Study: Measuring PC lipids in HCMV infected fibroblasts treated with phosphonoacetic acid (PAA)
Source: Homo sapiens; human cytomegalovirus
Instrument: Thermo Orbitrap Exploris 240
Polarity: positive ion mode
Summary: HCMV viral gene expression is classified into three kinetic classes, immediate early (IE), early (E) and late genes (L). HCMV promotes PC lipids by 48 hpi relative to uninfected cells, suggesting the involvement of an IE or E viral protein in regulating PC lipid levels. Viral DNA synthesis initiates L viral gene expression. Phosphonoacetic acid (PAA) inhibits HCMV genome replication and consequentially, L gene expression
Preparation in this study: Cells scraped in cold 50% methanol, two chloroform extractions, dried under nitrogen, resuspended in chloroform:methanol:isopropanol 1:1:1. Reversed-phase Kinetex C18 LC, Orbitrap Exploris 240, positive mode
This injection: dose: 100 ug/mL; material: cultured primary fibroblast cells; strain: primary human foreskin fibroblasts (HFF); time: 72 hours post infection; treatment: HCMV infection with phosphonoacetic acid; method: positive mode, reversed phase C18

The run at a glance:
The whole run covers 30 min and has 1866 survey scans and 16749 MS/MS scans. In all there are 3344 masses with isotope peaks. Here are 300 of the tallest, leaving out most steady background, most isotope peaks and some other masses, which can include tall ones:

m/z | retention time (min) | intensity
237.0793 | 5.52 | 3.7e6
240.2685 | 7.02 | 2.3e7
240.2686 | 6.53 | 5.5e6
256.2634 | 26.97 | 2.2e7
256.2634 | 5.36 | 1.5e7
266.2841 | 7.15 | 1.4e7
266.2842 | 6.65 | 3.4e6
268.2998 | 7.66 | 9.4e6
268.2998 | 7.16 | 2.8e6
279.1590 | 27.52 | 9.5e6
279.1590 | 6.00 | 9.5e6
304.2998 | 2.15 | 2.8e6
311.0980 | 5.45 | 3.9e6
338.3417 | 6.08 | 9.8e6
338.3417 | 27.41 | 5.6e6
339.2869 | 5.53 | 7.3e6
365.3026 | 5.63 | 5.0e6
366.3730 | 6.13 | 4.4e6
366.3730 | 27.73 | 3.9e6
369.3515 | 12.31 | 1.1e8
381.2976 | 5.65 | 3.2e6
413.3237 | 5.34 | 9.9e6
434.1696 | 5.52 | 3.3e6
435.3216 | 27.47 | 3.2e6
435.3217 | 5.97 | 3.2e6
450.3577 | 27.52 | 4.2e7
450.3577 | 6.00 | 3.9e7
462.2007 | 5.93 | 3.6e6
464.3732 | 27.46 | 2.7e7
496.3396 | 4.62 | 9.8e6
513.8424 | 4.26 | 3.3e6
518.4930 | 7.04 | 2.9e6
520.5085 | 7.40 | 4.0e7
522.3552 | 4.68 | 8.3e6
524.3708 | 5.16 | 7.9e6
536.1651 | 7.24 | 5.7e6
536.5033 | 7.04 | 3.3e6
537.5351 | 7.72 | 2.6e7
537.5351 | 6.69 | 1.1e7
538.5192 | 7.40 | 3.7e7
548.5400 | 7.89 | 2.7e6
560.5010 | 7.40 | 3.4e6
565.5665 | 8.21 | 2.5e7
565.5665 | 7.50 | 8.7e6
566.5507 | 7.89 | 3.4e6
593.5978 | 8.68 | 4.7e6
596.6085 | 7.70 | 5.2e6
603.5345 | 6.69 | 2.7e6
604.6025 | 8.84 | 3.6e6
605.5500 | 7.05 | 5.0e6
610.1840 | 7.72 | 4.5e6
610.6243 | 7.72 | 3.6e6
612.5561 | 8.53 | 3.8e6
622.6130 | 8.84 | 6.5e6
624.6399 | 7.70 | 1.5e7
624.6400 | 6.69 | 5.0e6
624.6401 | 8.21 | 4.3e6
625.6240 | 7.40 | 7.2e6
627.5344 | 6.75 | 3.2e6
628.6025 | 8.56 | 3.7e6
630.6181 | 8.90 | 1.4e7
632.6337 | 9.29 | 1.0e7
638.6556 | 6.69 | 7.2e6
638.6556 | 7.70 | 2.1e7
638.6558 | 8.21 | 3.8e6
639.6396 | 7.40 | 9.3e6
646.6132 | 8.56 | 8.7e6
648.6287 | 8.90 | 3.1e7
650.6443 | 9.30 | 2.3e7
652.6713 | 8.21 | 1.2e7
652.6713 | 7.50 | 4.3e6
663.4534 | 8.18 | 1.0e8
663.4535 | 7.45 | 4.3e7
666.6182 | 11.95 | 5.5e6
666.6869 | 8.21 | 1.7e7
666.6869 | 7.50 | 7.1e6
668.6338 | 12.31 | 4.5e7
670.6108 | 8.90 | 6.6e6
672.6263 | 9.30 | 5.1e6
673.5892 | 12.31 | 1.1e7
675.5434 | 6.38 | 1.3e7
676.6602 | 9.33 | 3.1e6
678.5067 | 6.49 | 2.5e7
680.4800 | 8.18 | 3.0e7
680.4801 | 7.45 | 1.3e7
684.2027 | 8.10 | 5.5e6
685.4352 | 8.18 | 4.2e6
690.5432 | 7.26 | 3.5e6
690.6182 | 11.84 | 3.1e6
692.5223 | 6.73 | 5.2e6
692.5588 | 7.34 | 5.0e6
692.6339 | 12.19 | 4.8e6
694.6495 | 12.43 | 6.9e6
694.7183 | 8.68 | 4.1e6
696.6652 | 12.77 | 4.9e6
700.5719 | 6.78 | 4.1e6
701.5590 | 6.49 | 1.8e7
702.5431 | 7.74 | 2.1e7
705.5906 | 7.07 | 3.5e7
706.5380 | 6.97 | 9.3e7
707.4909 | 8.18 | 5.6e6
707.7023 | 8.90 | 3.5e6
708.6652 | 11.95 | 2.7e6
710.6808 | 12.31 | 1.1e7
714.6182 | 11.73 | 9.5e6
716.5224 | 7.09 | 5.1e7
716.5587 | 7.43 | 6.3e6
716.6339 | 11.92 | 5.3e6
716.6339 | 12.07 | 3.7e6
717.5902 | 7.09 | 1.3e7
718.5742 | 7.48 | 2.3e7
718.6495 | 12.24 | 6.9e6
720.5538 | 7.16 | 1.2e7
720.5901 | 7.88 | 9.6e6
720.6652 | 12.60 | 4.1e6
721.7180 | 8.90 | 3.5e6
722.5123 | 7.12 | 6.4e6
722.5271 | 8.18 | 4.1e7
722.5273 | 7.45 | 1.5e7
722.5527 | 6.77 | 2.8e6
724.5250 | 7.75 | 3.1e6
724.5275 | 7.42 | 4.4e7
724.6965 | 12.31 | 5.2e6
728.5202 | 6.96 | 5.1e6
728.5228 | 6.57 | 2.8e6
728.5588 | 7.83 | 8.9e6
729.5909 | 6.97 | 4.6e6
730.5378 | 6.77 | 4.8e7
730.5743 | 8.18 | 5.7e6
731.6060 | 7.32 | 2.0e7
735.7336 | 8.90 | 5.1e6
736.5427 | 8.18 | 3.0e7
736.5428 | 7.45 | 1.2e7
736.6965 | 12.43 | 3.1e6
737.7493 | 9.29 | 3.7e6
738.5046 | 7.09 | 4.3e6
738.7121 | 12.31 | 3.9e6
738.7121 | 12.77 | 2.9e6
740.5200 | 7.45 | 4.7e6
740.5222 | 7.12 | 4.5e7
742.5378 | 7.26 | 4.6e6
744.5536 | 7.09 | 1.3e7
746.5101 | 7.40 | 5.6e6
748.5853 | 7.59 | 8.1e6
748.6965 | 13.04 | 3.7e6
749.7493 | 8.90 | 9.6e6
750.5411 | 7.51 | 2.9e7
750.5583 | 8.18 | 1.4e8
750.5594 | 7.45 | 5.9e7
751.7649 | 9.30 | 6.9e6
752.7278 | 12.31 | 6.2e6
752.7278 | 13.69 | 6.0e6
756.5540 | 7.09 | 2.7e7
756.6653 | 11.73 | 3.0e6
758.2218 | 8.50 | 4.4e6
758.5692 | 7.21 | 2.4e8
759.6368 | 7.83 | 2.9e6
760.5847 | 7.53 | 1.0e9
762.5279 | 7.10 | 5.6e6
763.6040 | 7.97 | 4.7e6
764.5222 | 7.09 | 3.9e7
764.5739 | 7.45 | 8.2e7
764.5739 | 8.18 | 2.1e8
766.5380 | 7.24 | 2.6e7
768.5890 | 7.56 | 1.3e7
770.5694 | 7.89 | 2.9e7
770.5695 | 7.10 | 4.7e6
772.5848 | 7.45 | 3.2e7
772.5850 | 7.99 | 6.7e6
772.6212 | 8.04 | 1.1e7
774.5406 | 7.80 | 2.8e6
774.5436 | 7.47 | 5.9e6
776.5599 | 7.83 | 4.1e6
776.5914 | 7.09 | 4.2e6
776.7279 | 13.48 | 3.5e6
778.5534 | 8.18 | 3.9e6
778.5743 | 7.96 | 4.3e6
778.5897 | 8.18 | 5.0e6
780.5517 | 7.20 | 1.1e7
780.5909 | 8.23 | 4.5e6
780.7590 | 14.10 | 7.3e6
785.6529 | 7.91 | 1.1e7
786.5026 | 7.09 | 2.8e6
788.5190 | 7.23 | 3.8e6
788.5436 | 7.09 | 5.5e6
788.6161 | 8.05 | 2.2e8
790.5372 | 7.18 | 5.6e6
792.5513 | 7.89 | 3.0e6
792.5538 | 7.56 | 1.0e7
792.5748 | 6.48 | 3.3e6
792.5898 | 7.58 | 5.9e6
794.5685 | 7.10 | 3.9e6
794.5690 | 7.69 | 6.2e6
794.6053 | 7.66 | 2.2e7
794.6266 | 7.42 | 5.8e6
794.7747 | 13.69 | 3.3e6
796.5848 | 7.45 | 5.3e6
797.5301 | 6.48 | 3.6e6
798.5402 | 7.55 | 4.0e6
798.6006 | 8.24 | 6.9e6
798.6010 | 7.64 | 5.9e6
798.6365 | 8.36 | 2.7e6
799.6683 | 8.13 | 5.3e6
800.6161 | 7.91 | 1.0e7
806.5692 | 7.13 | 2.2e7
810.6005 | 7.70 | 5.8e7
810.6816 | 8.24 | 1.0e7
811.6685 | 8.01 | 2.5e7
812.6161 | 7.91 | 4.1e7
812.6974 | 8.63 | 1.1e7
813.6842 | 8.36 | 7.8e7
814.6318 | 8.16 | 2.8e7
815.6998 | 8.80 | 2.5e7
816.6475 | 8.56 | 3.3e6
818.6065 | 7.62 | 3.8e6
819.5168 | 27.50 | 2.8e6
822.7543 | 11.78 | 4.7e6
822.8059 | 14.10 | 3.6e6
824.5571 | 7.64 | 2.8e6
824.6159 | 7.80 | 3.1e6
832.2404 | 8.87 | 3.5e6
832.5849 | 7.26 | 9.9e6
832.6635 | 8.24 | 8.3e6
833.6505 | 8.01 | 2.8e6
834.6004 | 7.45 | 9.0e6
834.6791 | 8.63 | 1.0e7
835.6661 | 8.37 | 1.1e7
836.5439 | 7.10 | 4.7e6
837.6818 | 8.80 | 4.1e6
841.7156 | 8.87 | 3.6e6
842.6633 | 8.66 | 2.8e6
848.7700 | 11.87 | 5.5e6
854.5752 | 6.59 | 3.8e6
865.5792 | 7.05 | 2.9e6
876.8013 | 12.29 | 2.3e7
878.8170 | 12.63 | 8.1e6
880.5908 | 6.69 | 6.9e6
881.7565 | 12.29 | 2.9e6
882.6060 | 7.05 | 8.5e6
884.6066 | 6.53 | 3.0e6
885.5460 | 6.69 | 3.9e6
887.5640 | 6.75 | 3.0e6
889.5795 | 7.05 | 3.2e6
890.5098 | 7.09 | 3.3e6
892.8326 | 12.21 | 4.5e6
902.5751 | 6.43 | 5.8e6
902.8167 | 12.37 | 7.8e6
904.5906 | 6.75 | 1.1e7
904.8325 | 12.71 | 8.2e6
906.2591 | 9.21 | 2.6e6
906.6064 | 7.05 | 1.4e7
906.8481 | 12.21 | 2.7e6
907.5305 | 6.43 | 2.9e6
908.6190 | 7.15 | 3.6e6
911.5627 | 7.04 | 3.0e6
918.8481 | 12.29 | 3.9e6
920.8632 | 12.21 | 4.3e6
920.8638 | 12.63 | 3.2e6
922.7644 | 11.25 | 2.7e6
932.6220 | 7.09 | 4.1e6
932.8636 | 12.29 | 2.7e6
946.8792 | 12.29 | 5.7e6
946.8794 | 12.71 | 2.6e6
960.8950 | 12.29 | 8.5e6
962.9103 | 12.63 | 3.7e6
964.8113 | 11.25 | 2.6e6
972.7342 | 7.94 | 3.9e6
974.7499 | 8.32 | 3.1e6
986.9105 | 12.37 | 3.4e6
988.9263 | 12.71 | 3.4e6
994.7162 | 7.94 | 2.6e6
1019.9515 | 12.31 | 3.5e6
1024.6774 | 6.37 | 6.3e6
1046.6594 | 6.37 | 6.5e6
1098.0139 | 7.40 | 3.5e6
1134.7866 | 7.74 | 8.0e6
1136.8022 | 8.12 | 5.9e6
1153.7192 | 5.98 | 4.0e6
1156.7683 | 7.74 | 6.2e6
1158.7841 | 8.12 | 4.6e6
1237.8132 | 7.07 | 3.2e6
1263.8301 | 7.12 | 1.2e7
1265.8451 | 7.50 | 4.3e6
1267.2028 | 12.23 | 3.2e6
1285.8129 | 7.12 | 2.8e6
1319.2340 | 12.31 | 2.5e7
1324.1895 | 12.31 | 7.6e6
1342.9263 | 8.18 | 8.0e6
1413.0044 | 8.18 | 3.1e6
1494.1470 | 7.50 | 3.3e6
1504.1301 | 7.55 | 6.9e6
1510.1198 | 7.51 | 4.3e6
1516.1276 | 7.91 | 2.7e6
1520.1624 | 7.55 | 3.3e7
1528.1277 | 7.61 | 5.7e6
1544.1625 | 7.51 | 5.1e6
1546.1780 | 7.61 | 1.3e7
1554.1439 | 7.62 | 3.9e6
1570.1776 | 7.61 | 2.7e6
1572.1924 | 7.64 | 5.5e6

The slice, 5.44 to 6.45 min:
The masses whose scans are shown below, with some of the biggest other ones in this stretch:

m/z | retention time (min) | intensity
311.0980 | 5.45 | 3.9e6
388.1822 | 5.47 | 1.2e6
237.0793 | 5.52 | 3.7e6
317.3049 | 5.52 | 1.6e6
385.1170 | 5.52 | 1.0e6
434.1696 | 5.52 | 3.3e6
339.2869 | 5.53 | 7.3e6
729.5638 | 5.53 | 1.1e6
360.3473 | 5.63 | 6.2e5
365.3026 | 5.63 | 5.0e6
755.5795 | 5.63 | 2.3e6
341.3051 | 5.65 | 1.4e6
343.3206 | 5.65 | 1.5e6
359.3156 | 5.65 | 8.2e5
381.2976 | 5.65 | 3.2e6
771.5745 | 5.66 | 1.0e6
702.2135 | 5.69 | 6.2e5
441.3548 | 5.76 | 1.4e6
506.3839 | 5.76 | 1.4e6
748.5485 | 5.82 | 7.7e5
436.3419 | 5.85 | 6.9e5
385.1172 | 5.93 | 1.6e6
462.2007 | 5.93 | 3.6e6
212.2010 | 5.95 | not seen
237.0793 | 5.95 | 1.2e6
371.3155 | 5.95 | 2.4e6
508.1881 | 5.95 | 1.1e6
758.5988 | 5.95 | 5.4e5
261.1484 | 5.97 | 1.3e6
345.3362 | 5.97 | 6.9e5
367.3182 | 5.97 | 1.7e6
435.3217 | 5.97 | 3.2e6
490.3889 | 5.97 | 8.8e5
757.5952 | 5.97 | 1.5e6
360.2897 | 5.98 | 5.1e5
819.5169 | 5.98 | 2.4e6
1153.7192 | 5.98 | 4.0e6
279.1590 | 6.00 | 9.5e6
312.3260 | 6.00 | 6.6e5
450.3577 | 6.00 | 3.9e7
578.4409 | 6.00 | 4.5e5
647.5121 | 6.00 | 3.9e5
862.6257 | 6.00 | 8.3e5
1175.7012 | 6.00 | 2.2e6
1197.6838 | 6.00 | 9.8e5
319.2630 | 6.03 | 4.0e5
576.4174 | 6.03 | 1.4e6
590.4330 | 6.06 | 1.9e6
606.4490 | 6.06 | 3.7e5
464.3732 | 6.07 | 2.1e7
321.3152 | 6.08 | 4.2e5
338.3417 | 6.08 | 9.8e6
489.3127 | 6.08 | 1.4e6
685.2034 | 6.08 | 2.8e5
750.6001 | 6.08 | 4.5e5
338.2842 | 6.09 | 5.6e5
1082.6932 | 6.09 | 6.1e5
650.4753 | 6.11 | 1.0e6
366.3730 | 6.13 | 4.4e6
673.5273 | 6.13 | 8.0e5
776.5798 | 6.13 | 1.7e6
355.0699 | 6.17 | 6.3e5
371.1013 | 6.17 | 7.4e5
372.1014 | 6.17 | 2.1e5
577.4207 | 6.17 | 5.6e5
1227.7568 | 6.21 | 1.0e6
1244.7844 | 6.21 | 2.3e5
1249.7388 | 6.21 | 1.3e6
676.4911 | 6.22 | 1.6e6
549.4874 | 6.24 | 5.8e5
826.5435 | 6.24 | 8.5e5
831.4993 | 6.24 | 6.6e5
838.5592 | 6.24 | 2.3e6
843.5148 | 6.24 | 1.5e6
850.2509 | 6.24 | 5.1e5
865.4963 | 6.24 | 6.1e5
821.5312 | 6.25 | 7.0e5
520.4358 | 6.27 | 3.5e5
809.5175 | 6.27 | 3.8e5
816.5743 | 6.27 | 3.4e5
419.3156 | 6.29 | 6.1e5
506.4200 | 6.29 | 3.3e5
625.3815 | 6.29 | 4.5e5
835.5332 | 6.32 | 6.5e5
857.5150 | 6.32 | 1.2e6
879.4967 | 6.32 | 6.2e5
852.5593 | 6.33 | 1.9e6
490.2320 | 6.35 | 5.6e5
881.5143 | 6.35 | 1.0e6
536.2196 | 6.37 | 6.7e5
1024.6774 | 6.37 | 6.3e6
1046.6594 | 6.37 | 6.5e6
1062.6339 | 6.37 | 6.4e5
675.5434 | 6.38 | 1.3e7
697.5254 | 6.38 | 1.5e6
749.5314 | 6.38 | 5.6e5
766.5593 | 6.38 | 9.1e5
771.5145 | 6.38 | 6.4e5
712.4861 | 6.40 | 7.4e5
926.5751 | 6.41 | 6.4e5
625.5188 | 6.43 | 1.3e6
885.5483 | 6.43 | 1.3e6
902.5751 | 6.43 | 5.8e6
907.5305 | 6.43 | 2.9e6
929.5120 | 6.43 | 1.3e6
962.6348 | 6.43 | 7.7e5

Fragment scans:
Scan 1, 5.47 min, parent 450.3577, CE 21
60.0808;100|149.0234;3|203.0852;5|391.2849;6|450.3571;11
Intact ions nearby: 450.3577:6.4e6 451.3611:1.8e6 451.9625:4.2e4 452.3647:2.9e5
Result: The ion is C27H48NO4+.
Assigned peaks: m/z 60.0808 C3H10N+; m/z 391.2849 C24H39O4+ loss of C3H9N; m/z 450.3571 C27H48NO4+ (precursor)

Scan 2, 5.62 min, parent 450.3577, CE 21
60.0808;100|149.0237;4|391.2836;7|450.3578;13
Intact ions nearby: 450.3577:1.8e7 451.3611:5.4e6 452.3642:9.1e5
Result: The ion is C27H48NO4+.
Assigned peaks: m/z 60.0808 C3H10N+; m/z 149.0237 C8H5O3+; m/z 391.2836 C24H39O4+ loss of C3H9N; m/z 450.3578 C27H48NO4+ (precursor)

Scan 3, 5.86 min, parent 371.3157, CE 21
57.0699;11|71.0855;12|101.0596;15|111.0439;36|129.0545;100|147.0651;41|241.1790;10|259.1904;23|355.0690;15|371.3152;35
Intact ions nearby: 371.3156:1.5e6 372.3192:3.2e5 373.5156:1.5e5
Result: Di(2-ethylhexyl) adipate, C22H42O4, [M+H]+, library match (level 2). SMILES C(CCCC(=O)OCC(CC)CCCC)C(=O)OCC(CC)CCCC. Belongs to Fatty Acyls.
Assigned peaks: m/z 57.0699 C4H9+ (piece *CCCC); m/z 71.0855 C5H11+; m/z 101.0596 C5H9O2+; m/z 111.0439 C6H7O2+; m/z 129.0545 C6H9O3+; m/z 147.0651 C6H11O4+; m/z 241.1790 C14H25O3+ (piece *C(=O)CCCCC(=O)OCC(CC)CCCC); m/z 259.1904 C14H27O4+ (piece *OC(=O)CCCCC(=O)OCC(CC)CCCC); m/z 371.3152 C22H43O4+ (precursor)

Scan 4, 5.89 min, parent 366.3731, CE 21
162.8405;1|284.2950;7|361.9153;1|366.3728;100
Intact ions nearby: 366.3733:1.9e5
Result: The ion is C24H48NO+.
Assigned peaks: m/z 284.2950 C18H38NO+ loss of C6H10; m/z 366.3728 C24H48NO+ (precursor)
Possible structures for C24H47NO [M+H]+ (probability): N-cyclohexyloctadecanamide, CCCCCCCCCCCCCCCCCC(=O)NC1CCCCC1: 7%; N-(3-ethylcyclobutyl)octadecanamide, CCCCCCCCCCCCCCCCCC(=O)NC1CC(CC)C1: 3%; not listed: 90%

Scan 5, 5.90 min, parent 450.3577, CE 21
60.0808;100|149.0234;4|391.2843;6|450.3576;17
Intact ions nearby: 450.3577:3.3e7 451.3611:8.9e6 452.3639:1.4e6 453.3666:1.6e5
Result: The ion is C27H48NO4+.
Assigned peaks: m/z 60.0808 C3H10N+; m/z 391.2843 C24H39O4+ loss of C3H9N; m/z 450.3576 C27H48NO4+ (precursor)

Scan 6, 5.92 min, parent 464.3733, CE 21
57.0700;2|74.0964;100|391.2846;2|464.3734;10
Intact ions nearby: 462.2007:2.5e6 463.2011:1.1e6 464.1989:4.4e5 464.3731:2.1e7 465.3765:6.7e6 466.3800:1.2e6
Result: Best ion formula, uncertain: C28H50NO4+.
Assigned peaks: m/z 74.0964 C4H12N+; m/z 464.3734 C28H50NO4+ (precursor)

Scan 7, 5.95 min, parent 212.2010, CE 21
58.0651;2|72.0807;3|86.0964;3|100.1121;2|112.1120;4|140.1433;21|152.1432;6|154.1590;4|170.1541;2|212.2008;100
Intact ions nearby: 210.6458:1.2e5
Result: The ion is C13H26NO+.
Assigned peaks: m/z 58.0651 C3H8N+; m/z 72.0807 C4H10N+; m/z 86.0964 C5H12N+; m/z 100.1121 C6H14N+; m/z 112.1120 C7H14N+; m/z 140.1433 C9H18N+ loss of C4H8O; m/z 152.1432 C10H18N+ loss of C3H8O; m/z 154.1590 C10H20N+ loss of C3H6O; m/z 170.1541 C10H20NO+ loss of C3H6; m/z 212.2008 C13H26NO+ (precursor)

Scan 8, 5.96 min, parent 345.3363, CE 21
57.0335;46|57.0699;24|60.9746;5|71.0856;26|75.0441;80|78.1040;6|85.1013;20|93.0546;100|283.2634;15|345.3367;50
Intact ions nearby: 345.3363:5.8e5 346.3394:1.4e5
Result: C21H44O3, seen as [M+H]+: MG O-18:0. The spectrum gives chain length, not branching or attachment site. (ether monoacylglycerol).
Assigned peaks: m/z 57.0335 C3H5O+; m/z 57.0699 C4H9+; m/z 71.0856 C5H11+; m/z 75.0441 C3H7O2+; m/z 85.1013 C6H13+; m/z 93.0546 C3H9O3+; m/z 345.3367 C21H45O3+ (precursor)

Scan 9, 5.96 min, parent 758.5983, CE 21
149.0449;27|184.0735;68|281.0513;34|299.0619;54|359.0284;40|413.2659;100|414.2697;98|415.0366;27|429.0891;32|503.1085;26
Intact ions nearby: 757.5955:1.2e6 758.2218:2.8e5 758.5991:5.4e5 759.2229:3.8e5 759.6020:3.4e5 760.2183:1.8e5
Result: No confident match or formula. The spectrum may be mixed.

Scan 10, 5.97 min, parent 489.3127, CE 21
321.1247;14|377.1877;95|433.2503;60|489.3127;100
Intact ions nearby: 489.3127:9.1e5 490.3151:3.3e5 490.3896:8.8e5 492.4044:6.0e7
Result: Ion C29H46O4P+, likely [M+H]+ of C29H45O4P; structure open.
Assigned peaks: m/z 321.1247 C17H22O4P+; m/z 377.1877 C21H30O4P+; m/z 433.2503 C25H38O4P+ loss of C4H8; m/z 489.3127 C29H46O4P+ (precursor)
Possible structures for C29H45O4P [M+H]+ (probability): bis(2,4-ditert-butylphenyl) methyl phosphate, COP(=O)(Oc1ccc(C(C)(C)C)cc1C(C)(C)C)Oc1ccc(C(C)(C)C)cc1C(C)(C)C: 21%; not listed: 79%

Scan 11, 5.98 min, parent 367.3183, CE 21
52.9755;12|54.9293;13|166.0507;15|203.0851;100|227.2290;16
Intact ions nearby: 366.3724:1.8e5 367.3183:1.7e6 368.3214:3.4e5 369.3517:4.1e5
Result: Elutes with scan 8, and together they fit one molecule, C21H44O3, as [M+H]+ there and [M+Na]+ here. So this ion is probably C21H44NaO3+.

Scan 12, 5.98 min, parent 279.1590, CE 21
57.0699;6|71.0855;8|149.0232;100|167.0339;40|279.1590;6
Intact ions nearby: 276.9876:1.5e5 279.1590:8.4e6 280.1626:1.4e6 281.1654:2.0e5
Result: [M+H]+ of C16H22O4; best candidate, uncertain: MEHP, CCCCC(CC)COC(=O)c1ccccc1C(=O)O. Class: Benzene and substituted derivatives.
Assigned peaks: m/z 57.0699 C4H9+; m/z 71.0855 C5H11+; m/z 149.0232 C8H5O3+; m/z 167.0339 C8H7O4+; m/z 279.1590 C16H23O4+ (precursor)
Possible structures for C16H22O4 [M+H]+ (probability): MEHP, CCCCC(CC)COC(=O)c1ccccc1C(=O)O: 67%; Octyl hydrogen phthalate, CCCCCCCCOC(=O)c1ccccc1C(=O)O: 4%; not listed: 29%

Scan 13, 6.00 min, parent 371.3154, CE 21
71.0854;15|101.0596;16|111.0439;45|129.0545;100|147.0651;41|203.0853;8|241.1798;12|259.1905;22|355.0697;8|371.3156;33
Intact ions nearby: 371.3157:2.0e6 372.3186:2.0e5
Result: Di(2-ethylhexyl) adipate, C22H42O4, [M+H]+, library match (level 2). SMILES CCCCC(CC)COC(=O)CCCCC(=O)OCC(CC)CCCC. Class: Fatty Acyls.
Assigned peaks: m/z 71.0854 C5H11+; m/z 101.0596 C5H9O2+; m/z 111.0439 C6H7O2+; m/z 129.0545 C6H9O3+; m/z 147.0651 C6H11O4+; m/z 241.1798 C14H25O3+ (piece *C(=O)CCCCC(=O)OCC(CC)CCCC); m/z 259.1905 C14H27O4+ (piece *OC(=O)CCCCC(=O)OCC(CC)CCCC); m/z 371.3156 C22H43O4+ (precursor)

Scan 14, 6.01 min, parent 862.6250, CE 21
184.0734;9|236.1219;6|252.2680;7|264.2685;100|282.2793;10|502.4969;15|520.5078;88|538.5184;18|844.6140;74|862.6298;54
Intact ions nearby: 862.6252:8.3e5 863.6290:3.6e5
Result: Ion C46H88NO13+, likely [M+H]+ of C46H87NO13; structure open. Class: Sphingolipids.
Assigned peaks: m/z 252.2680 C17H34N+; m/z 264.2685 C18H34N+; m/z 282.2793 C18H36NO+; m/z 502.4969 C34H64NO+; m/z 520.5078 C34H66NO2+; m/z 538.5184 C34H68NO3+; m/z 844.6140 C46H86NO12+ loss of H2O; m/z 862.6298 C46H88NO13+ (precursor)

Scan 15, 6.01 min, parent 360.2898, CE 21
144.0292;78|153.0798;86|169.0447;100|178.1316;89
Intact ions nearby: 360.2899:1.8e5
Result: Best ion formula, uncertain: C23H38NO2+. Another ion of the same compound would help confirm this.

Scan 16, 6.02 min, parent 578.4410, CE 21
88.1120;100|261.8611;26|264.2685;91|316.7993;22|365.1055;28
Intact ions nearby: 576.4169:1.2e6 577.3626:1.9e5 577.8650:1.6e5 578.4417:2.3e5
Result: Ranked ion formulas (unconfirmed): C34H60NO6+ 0.34.

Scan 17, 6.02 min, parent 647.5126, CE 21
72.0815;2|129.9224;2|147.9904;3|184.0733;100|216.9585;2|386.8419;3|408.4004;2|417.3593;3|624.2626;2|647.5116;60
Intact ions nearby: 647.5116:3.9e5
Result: Lipid: SM 30:1;O2 (C35H71N2O6P, [M+H]+). Sum composition; the individual chains are not resolved.
Assigned peaks: m/z 184.0733 C5H15NO4P+; m/z 647.5116 C35H72N2O6P+ (precursor)

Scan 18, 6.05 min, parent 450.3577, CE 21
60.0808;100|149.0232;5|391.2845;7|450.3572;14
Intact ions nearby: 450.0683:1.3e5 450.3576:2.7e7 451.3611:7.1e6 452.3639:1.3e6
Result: The ion is C27H48NO4+.
Assigned peaks: m/z 60.0808 C3H10N+; m/z 149.0232 C8H5O3+; m/z 391.2845 C24H39O4+ loss of C3H9N; m/z 450.3572 C27H48NO4+ (precursor)

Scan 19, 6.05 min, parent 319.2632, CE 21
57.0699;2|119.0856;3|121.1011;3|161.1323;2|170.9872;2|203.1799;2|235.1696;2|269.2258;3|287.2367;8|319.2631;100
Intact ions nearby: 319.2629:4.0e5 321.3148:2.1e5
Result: Best ion formula, uncertain: C21H35O2+.
Assigned peaks: m/z 57.0699 C4H9+; m/z 119.0856 C9H11+; m/z 121.1011 C9H13+; m/z 161.1323 C12H17+; m/z 203.1799 C15H23+; m/z 235.1696 C15H23O2+ loss of C6H12; m/z 269.2258 C20H29+; m/z 287.2367 C20H31O+ loss of CH4O; m/z 319.2631 C21H35O2+ (precursor)

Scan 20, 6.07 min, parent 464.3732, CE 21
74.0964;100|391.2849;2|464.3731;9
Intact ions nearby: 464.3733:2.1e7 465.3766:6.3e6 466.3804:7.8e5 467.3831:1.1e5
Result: Best ion formula, uncertain: C28H50NO4+.
Assigned peaks: m/z 74.0964 C4H12N+; m/z 464.3731 C28H50NO4+ (precursor)

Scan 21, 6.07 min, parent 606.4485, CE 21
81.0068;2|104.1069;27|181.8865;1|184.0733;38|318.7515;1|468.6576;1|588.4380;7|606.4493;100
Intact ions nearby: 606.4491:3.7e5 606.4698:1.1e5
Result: lysophosphatidylcholine; LPC 24:1; C32H64NO7P; [M+H]+. The chain is known only by its carbons and double bonds.
Assigned peaks: m/z 104.1069 C5H14NO+; m/z 184.0733 C5H15NO4P+; m/z 588.4380 C32H63NO6P+ loss of H2O; m/z 606.4493 C32H65NO7P+ (precursor)

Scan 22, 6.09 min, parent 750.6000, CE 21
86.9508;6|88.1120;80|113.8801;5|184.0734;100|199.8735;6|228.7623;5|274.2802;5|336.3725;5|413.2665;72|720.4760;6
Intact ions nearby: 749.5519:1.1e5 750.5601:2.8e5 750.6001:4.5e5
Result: Ranked ion formulas (unconfirmed): C41H85NO8P+ 0.82. If right, neutral C41H84NO8P, [M+H]+. Assuming C41H85NO8P+: assigned ions: 413.2665 C19H42O7P+, 184.0734 C5H15NO4P+, 88.1120 C5H14N+.

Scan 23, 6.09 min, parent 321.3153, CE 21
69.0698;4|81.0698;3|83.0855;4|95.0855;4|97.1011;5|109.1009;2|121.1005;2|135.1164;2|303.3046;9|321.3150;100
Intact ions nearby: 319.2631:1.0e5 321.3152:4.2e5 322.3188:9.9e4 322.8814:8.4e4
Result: The ion is C22H41O+.
Assigned peaks: m/z 69.0698 C5H9+; m/z 81.0698 C6H9+; m/z 83.0855 C6H11+; m/z 95.0855 C7H11+; m/z 97.1011 C7H13+; m/z 109.1009 C8H13+; m/z 121.1005 C9H13+; m/z 135.1164 C10H15+; m/z 303.3046 C22H39+ loss of H2O; m/z 321.3150 C22H41O+ (precursor)

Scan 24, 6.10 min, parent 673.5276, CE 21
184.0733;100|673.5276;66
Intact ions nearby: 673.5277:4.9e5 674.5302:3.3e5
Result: Lipid: SM 32:2;O2 (C37H73N2O6P, [M+H]+).
Assigned peaks: m/z 184.0733 C5H15NO4P+; m/z 673.5276 C37H74N2O6P+ (precursor)

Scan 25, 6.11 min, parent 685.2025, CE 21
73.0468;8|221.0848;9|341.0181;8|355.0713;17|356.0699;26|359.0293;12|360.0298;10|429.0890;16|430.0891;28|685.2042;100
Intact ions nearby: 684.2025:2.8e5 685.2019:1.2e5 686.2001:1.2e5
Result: Reads as siloxane background ion.

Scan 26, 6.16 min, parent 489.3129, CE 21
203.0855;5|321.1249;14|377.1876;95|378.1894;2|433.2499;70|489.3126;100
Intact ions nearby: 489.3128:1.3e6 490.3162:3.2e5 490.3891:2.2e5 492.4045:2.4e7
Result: Ion C29H46O4P+, likely [M+H]+ of C29H45O4P; structure open.
Assigned peaks: m/z 203.0855 C16H11+; m/z 321.1249 C17H22O4P+; m/z 377.1876 C21H30O4P+; m/z 433.2499 C25H38O4P+ loss of C4H8; m/z 489.3126 C29H46O4P+ (precursor)
Possible structures for C29H45O4P [M+H]+ (probability): bis(2,4-ditert-butylphenyl) methyl phosphate, COP(=O)(Oc1ccc(C(C)(C)C)cc1C(C)(C)C)Oc1ccc(C(C)(C)C)cc1C(C)(C)C: 21%; not listed: 79%

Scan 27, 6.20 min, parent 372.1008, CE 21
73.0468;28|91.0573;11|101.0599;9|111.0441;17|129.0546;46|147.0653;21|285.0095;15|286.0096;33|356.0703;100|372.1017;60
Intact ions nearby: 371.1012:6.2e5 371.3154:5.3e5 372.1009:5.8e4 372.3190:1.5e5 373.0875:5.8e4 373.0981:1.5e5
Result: No annotation. The spectrum may be mixed.

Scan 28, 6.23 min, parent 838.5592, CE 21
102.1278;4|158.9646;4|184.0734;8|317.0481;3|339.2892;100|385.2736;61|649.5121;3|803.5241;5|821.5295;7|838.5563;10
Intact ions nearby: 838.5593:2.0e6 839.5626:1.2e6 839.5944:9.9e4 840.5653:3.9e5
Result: Best ion formula, uncertain: C46H81NO10P+.
Assigned peaks: m/z 184.0734 C5H15NO4P+; m/z 339.2892 C21H39O3+; m/z 385.2736 C25H37O3+; m/z 803.5241 C46H76O9P+ loss of H2O + NH3; m/z 838.5563 C46H81NO10P+ (precursor)

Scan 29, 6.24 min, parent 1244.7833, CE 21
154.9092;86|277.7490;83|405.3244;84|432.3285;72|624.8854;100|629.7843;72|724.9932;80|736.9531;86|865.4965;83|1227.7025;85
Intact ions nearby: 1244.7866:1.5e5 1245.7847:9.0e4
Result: The ion is C60H114N3O23+. Another ion of the same compound would help confirm this. Much of the strong signal is not assigned to this ion.

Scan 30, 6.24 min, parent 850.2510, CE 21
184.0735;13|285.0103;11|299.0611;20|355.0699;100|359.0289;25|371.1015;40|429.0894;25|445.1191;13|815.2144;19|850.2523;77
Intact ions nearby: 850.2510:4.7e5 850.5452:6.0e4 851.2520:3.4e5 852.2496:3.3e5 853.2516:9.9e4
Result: Reads as siloxane background ion.

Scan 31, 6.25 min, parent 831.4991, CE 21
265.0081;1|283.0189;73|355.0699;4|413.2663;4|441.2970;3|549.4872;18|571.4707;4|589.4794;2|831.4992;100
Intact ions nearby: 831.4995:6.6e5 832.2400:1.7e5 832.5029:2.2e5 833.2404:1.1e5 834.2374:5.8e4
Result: Ion C41H77NaO13P+, likely [M+Na]+ of C41H77O13P; structure open. Class: Glycerophospholipids.
Assigned peaks: m/z 283.0189 C6H13NaO9P+; m/z 549.4872 C35H65O4+; m/z 831.4992 C41H77NaO13P+ (precursor)

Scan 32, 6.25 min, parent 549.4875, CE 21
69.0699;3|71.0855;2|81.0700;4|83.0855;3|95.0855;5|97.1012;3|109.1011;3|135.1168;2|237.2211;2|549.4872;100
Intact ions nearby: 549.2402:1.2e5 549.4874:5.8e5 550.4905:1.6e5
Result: Appears at about the same time as scan 31, whose fragments include this mass, so it may be a piece broken off in the ion source. Without that clue: Ion C35H65O4+, likely [M+H-H2O]+ of C35H66O5; structure open. Class: Glycerolipids.
Assigned peaks: m/z 69.0699 C5H9+; m/z 71.0855 C5H11+; m/z 81.0700 C6H9+; m/z 83.0855 C6H11+; m/z 95.0855 C7H11+; m/z 97.1012 C7H13+; m/z 109.1011 C8H13+; m/z 135.1168 C10H15+; m/z 237.2211 C16H29O+; m/z 549.4872 C35H65O4+ (precursor)

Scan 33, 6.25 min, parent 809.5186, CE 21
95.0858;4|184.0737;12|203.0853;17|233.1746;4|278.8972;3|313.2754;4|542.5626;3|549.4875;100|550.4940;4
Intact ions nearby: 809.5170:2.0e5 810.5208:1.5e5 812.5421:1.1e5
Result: Ion C41H78O13P+, likely [M+H]+ of C41H77O13P; structure open. Class: Glycerophospholipids.
Assigned peaks: m/z 203.0853 C16H11+; m/z 549.4875 C35H65O4+

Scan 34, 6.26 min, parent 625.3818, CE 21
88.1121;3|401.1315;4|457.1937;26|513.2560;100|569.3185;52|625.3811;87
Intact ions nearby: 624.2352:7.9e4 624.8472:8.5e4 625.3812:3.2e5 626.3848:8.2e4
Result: Losses from the precursor: C4H8 to 569.3185. Ranked ion formulas (unconfirmed): C29H58N2O10P+ 0.19.

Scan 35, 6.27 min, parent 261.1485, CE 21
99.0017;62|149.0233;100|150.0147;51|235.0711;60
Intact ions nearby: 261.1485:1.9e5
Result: Best ion formula, uncertain: C16H21O3+.

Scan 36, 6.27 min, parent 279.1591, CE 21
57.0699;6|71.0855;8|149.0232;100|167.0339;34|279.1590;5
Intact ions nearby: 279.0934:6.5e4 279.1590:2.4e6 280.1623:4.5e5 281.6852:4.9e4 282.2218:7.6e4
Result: [M+H]+ of C16H22O4; best candidate, uncertain: MEHP, CCCCC(CC)COC(=O)c1ccccc1C(=O)O. Class: Benzene and substituted derivatives.
Assigned peaks: m/z 57.0699 C4H9+; m/z 71.0855 C5H11+; m/z 149.0232 C8H5O3+; m/z 167.0339 C8H7O4+; m/z 279.1590 C16H23O4+ (precursor)
Possible structures for C16H22O4 [M+H]+ (probability): MEHP, CCCCC(CC)COC(=O)c1ccccc1C(=O)O: 67%; Octyl hydrogen phthalate, CCCCCCCCOC(=O)c1ccccc1C(=O)O: 4%; not listed: 29%

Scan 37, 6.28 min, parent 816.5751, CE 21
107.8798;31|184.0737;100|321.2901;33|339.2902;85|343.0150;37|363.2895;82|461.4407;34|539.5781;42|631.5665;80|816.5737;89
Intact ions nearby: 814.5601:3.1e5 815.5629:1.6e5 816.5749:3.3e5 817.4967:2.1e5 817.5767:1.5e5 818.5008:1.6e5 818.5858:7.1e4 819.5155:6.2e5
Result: Lipid: PS 38:2 (C44H82NO10P, [M+H]+).
Assigned peaks: m/z 339.2902 C21H39O3+; m/z 363.2895 C23H39O3+; m/z 631.5665 C41H75O4+; m/z 816.5737 C44H83NO10P+ (precursor)

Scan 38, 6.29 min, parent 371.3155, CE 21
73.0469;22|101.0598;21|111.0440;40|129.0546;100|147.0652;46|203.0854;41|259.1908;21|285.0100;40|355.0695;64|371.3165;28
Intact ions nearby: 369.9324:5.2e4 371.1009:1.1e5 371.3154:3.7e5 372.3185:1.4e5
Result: [M+H]+ of C22H42O4; best candidate, uncertain: Di(2-ethylhexyl) adipate, CCCCC(CC)COC(=O)CCCCC(=O)OCC(CC)CCCC. Class: Fatty Acyls.
Assigned peaks: m/z 101.0598 C5H9O2+; m/z 111.0440 C6H7O2+; m/z 129.0546 C6H9O3+; m/z 147.0652 C6H11O4+; m/z 259.1908 C14H27O4+; m/z 371.3165 C22H43O4+ (precursor)
Possible structures for C22H42O4 [M+H]+ (probability): Di(2-ethylhexyl) adipate, CCCCC(CC)COC(=O)CCCCC(=O)OCC(CC)CCCC: 69%; Dioctyl adipate, CCCCCCCCOC(=O)CCCCC(=O)OCCCCCCCC: 7%; not listed: 24%

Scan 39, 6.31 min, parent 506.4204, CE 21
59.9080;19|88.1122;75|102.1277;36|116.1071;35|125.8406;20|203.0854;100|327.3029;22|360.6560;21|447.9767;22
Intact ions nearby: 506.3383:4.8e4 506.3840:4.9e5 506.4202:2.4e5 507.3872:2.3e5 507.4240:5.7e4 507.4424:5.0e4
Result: Ranked ion formulas (unconfirmed): C31H56NO4+ 0.77. Assuming C31H56NO4+: peaks explained: 116.1071 C6H14NO+, 102.1277 C6H16N+, 88.1122 C5H14N+. The spectrum may be mixed.

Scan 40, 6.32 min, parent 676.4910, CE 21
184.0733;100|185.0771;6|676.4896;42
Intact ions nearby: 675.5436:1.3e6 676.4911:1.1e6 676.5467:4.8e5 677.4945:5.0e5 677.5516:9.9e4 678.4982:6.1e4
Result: [M+H]+ of PC 28:1, C36H70NO8P.
Assigned peaks: m/z 184.0733 C5H15NO4P+; m/z 676.4896 C36H71NO8P+ (precursor)

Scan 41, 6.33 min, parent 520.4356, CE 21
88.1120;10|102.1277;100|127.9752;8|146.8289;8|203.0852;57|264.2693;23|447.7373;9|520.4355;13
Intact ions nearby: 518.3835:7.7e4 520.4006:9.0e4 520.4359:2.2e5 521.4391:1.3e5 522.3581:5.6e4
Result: Precursor ion composition C32H58NO4+; no structure assigned.
Assigned peaks: m/z 88.1120 C5H14N+; m/z 102.1277 C6H16N+; m/z 264.2693 C18H34N+; m/z 520.4355 C32H58NO4+ (precursor)

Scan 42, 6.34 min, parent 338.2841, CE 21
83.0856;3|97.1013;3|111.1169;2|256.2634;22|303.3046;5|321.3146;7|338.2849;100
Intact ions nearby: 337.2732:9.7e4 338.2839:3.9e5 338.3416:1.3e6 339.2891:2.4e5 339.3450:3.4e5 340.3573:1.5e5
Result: No annotation. The spectrum may be mixed.

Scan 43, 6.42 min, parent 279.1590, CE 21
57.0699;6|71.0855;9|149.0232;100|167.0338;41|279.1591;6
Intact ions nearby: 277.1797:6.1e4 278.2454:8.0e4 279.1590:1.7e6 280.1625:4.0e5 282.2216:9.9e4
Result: [M+H]+ of C16H22O4; best candidate, uncertain: MEHP, CCCCC(CC)COC(=O)c1ccccc1C(=O)O. Class: Benzene and substituted derivatives.
Assigned peaks: m/z 57.0699 C4H9+; m/z 71.0855 C5H11+; m/z 149.0232 C8H5O3+; m/z 167.0338 C8H7O4+; m/z 279.1591 C16H23O4+ (precursor)
Possible structures for C16H22O4 [M+H]+ (probability): MEHP, CCCCC(CC)COC(=O)c1ccccc1C(=O)O: 67%; Octyl hydrogen phthalate, CCCCCCCCOC(=O)c1ccccc1C(=O)O: 4%; not listed: 29%

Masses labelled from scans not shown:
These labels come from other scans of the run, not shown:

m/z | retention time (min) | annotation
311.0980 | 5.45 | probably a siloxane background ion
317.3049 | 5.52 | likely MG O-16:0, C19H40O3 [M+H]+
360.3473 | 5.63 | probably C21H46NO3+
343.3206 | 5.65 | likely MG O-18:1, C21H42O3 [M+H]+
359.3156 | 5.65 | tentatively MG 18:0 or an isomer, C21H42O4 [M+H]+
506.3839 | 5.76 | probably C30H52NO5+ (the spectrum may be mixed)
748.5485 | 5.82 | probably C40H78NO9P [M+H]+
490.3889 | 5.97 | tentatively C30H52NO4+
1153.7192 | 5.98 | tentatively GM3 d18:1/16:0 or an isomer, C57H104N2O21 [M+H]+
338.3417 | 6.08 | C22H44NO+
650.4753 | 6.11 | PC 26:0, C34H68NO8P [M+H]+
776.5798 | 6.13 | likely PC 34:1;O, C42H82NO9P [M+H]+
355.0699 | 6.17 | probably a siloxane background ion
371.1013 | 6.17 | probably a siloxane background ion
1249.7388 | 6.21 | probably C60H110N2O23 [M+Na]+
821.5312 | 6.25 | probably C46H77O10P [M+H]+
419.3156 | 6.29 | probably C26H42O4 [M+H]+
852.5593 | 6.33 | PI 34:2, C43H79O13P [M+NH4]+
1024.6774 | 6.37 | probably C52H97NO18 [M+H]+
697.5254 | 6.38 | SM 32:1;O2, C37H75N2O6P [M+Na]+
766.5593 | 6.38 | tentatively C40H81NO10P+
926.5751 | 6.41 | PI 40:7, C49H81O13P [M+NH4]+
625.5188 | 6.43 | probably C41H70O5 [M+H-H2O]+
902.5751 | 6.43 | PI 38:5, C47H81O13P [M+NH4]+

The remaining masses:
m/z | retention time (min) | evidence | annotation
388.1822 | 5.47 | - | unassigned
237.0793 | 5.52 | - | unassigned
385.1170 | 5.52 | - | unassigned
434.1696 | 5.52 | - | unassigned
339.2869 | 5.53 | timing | probably [M+Na]+ of the molecule that gives 317.3049 (likely MG O-16:0)
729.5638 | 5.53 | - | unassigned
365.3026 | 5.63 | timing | probably [M+Na]+ of the molecule that gives 343.3206 (likely MG O-18:1)
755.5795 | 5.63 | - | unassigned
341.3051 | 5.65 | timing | probably [M+H-H2O]+ of the molecule that gives 359.3156 (tentatively MG 18:0 or an isomer)
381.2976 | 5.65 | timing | probably [M+Na]+ of the molecule that gives 359.3156 (tentatively MG 18:0 or an isomer)
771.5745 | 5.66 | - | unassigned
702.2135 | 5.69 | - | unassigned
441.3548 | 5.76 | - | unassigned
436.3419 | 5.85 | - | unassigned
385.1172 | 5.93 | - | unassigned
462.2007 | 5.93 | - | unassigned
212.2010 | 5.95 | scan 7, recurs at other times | C13H26NO+ (not in the survey scan, so doubtful) (perhaps background, or a peak's tail)
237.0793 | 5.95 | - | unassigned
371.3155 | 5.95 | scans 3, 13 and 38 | putatively Di(2-ethylhexyl) adipate, C22H42O4 [M+H]+, usually a lab contaminant
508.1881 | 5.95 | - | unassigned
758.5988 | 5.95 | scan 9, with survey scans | probably an isotope peak of 757.5952
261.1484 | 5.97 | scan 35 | tentatively C16H21O3+
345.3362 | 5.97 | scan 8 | putatively MG O-18:0, C21H44O3 [M+H]+
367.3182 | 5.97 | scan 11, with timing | probably [M+Na]+ of the molecule that gives 345.3362 (putatively MG O-18:0)
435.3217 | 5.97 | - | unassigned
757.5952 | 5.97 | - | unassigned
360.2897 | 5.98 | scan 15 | tentatively C23H38NO2+
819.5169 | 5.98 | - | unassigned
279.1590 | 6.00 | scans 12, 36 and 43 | tentatively MEHP, C16H22O4 [M+H]+, usually a lab contaminant
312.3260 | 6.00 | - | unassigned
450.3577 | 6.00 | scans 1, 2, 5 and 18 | C27H48NO4+
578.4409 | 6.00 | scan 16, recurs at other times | unassigned (perhaps background, or a peak's tail)
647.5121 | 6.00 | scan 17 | SM 30:1;O2, C35H71N2O6P [M+H]+
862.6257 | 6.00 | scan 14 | probably C46H87NO13 [M+H]+
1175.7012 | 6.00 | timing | probably [M+Na]+ of the molecule that gives 1153.7192 (tentatively GM3 d18:1/16:0 or an isomer)
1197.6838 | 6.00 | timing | probably [M+2Na-H]+ of the molecule that gives 1153.7192 (tentatively GM3 d18:1/16:0 or an isomer)
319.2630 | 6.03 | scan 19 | tentatively C21H35O2+
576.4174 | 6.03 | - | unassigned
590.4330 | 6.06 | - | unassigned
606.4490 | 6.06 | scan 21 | LPC 24:1, C32H64NO7P [M+H]+
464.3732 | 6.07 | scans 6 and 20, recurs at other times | tentatively C28H50NO4+ (perhaps background, or a peak's tail)
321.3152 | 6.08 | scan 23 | C22H41O+
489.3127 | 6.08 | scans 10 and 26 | probably C29H45O4P [M+H]+
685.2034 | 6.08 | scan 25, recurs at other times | probably a siloxane background ion (perhaps background, or a peak's tail)
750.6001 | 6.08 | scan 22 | unassigned
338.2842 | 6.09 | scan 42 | unassigned
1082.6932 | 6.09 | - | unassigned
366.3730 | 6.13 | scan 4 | C24H48NO+
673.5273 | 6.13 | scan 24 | SM 32:2;O2, C37H73N2O6P [M+H]+
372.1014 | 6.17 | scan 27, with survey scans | probably an isotope peak of 371.1013
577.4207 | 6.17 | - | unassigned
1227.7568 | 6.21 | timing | probably [M+H]+ of the molecule that gives 1249.7388 (C60H110N2O23)
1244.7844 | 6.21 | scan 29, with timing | probably [M+NH4]+ of the molecule that gives 1249.7388 (C60H110N2O23)
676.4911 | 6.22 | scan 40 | PC 28:1, C36H70NO8P [M+H]+
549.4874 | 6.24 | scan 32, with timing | C35H65O4+, probably an in-source fragment of the molecule that gives 831.4993 (C41H77O13P)
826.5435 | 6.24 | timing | probably [M+NH4]+ of the molecule that gives 831.4993 (C41H77O13P)
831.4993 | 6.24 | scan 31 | probably C41H77O13P [M+Na]+
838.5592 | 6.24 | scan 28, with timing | probably [M+NH4]+ of the molecule that gives 821.5312 (C46H77O10P)
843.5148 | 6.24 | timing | probably [M+Na]+ of the molecule that gives 821.5312 (C46H77O10P)
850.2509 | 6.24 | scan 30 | probably a siloxane background ion
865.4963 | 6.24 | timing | probably [M+2Na-H]+ of the molecule that gives 821.5312 (C46H77O10P)
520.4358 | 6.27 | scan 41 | C32H58NO4+
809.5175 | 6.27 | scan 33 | probably C41H77O13P [M+H]+
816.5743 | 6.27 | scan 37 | PS 38:2, C44H82NO10P [M+H]+
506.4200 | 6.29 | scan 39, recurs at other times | unassigned (perhaps background, or a peak's tail)
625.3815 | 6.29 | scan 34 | unassigned
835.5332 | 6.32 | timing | probably [M+H]+ of the molecule that gives 852.5593 (PI 34:2)
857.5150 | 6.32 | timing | probably [M+Na]+ of the molecule that gives 852.5593 (PI 34:2)
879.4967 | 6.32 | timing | probably [M+2Na-H]+ of the molecule that gives 852.5593 (PI 34:2)
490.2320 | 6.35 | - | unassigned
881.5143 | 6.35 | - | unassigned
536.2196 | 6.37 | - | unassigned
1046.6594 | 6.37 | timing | probably [M+Na]+ of the molecule that gives 1024.6774 (C52H97NO18)
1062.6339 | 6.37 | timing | probably [M+K]+ of the molecule that gives 1024.6774 (C52H97NO18)
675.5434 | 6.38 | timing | probably [M+H]+ of the molecule that gives 697.5254 (SM 32:1;O2)
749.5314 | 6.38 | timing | probably [M+H]+ of the molecule that gives 766.5593 (tentatively C40H77O10P)
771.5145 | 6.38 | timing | probably [M+Na]+ of the molecule that gives 766.5593 (tentatively C40H77O10P)
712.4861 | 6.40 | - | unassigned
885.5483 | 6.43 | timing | probably [M+H]+ of the molecule that gives 902.5751 (PI 38:5)
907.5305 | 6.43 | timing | probably [M+Na]+ of the molecule that gives 902.5751 (PI 38:5)
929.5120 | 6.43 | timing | probably [M+2Na-H]+ of the molecule that gives 902.5751 (PI 38:5)
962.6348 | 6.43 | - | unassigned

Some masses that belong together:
- At 5.52 min, 2 masses probably come from one molecule, likely MG O-16:0 (C19H40O3): 317.3049 [M+H]+ and 339.2869 [M+Na]+.
- At 5.65 min, 2 masses probably come from one molecule, likely MG O-18:1 (C21H42O3): 343.3206 [M+H]+ and 365.3026 [M+Na]+.
- At 5.65 min, 3 masses probably come from one molecule, tentatively MG 18:0 or an isomer (C21H42O4): 359.3156 [M+H]+, 381.2976 [M+Na]+ and 341.3051 [M+H-H2O]+.
- At 5.97 min, 2 masses probably come from one molecule, putatively MG O-18:0 (C21H44O3): 345.3362 [M+H]+ and 367.3182 [M+Na]+.
- At 5.98 min, 3 masses probably come from one molecule, tentatively GM3 d18:1/16:0 or an isomer (C57H104N2O21): 1153.7192 [M+H]+, 1175.7012 [M+Na]+ and 1197.6838 [M+2Na-H]+.
- At 6.21 min, 3 masses probably come from one molecule, C60H110N2O23: 1249.7388 [M+Na]+, 1227.7568 [M+H]+ and 1244.7844 [M+NH4]+.
- At 6.24 min, 3 masses probably come from one molecule, C41H77O13P: 831.4993 [M+Na]+, 826.5435 [M+NH4]+ and 549.4874 fragment.
- At 6.25 min, 4 masses probably come from one molecule, C46H77O10P: 821.5312 [M+H]+, 843.5148 [M+Na]+, 838.5592 [M+NH4]+ and 865.4963 [M+2Na-H]+.
- At 6.33 min, 4 masses probably come from one molecule, PI 34:2 (C43H79O13P): 852.5593 [M+NH4]+, 835.5332 [M+H]+, 857.5150 [M+Na]+ and 879.4967 [M+2Na-H]+.
- At 6.37 min, 3 masses probably come from one molecule, C52H97NO18: 1024.6774 [M+H]+, 1046.6594 [M+Na]+ and 1062.6339 [M+K]+.
- At 6.38 min, 2 masses probably come from one molecule, SM 32:1;O2 (C37H75N2O6P): 697.5254 [M+Na]+ and 675.5434 [M+H]+.
- At 6.38 min, 3 masses probably come from one molecule, C40H77O10P: 766.5593 [M+NH4]+, 749.5314 [M+H]+ and 771.5145 [M+Na]+.
- At 6.43 min, 4 masses probably come from one molecule, PI 38:5 (C47H81O13P): 902.5751 [M+NH4]+, 885.5483 [M+H]+, 907.5305 [M+Na]+ and 929.5120 [M+2Na-H]+.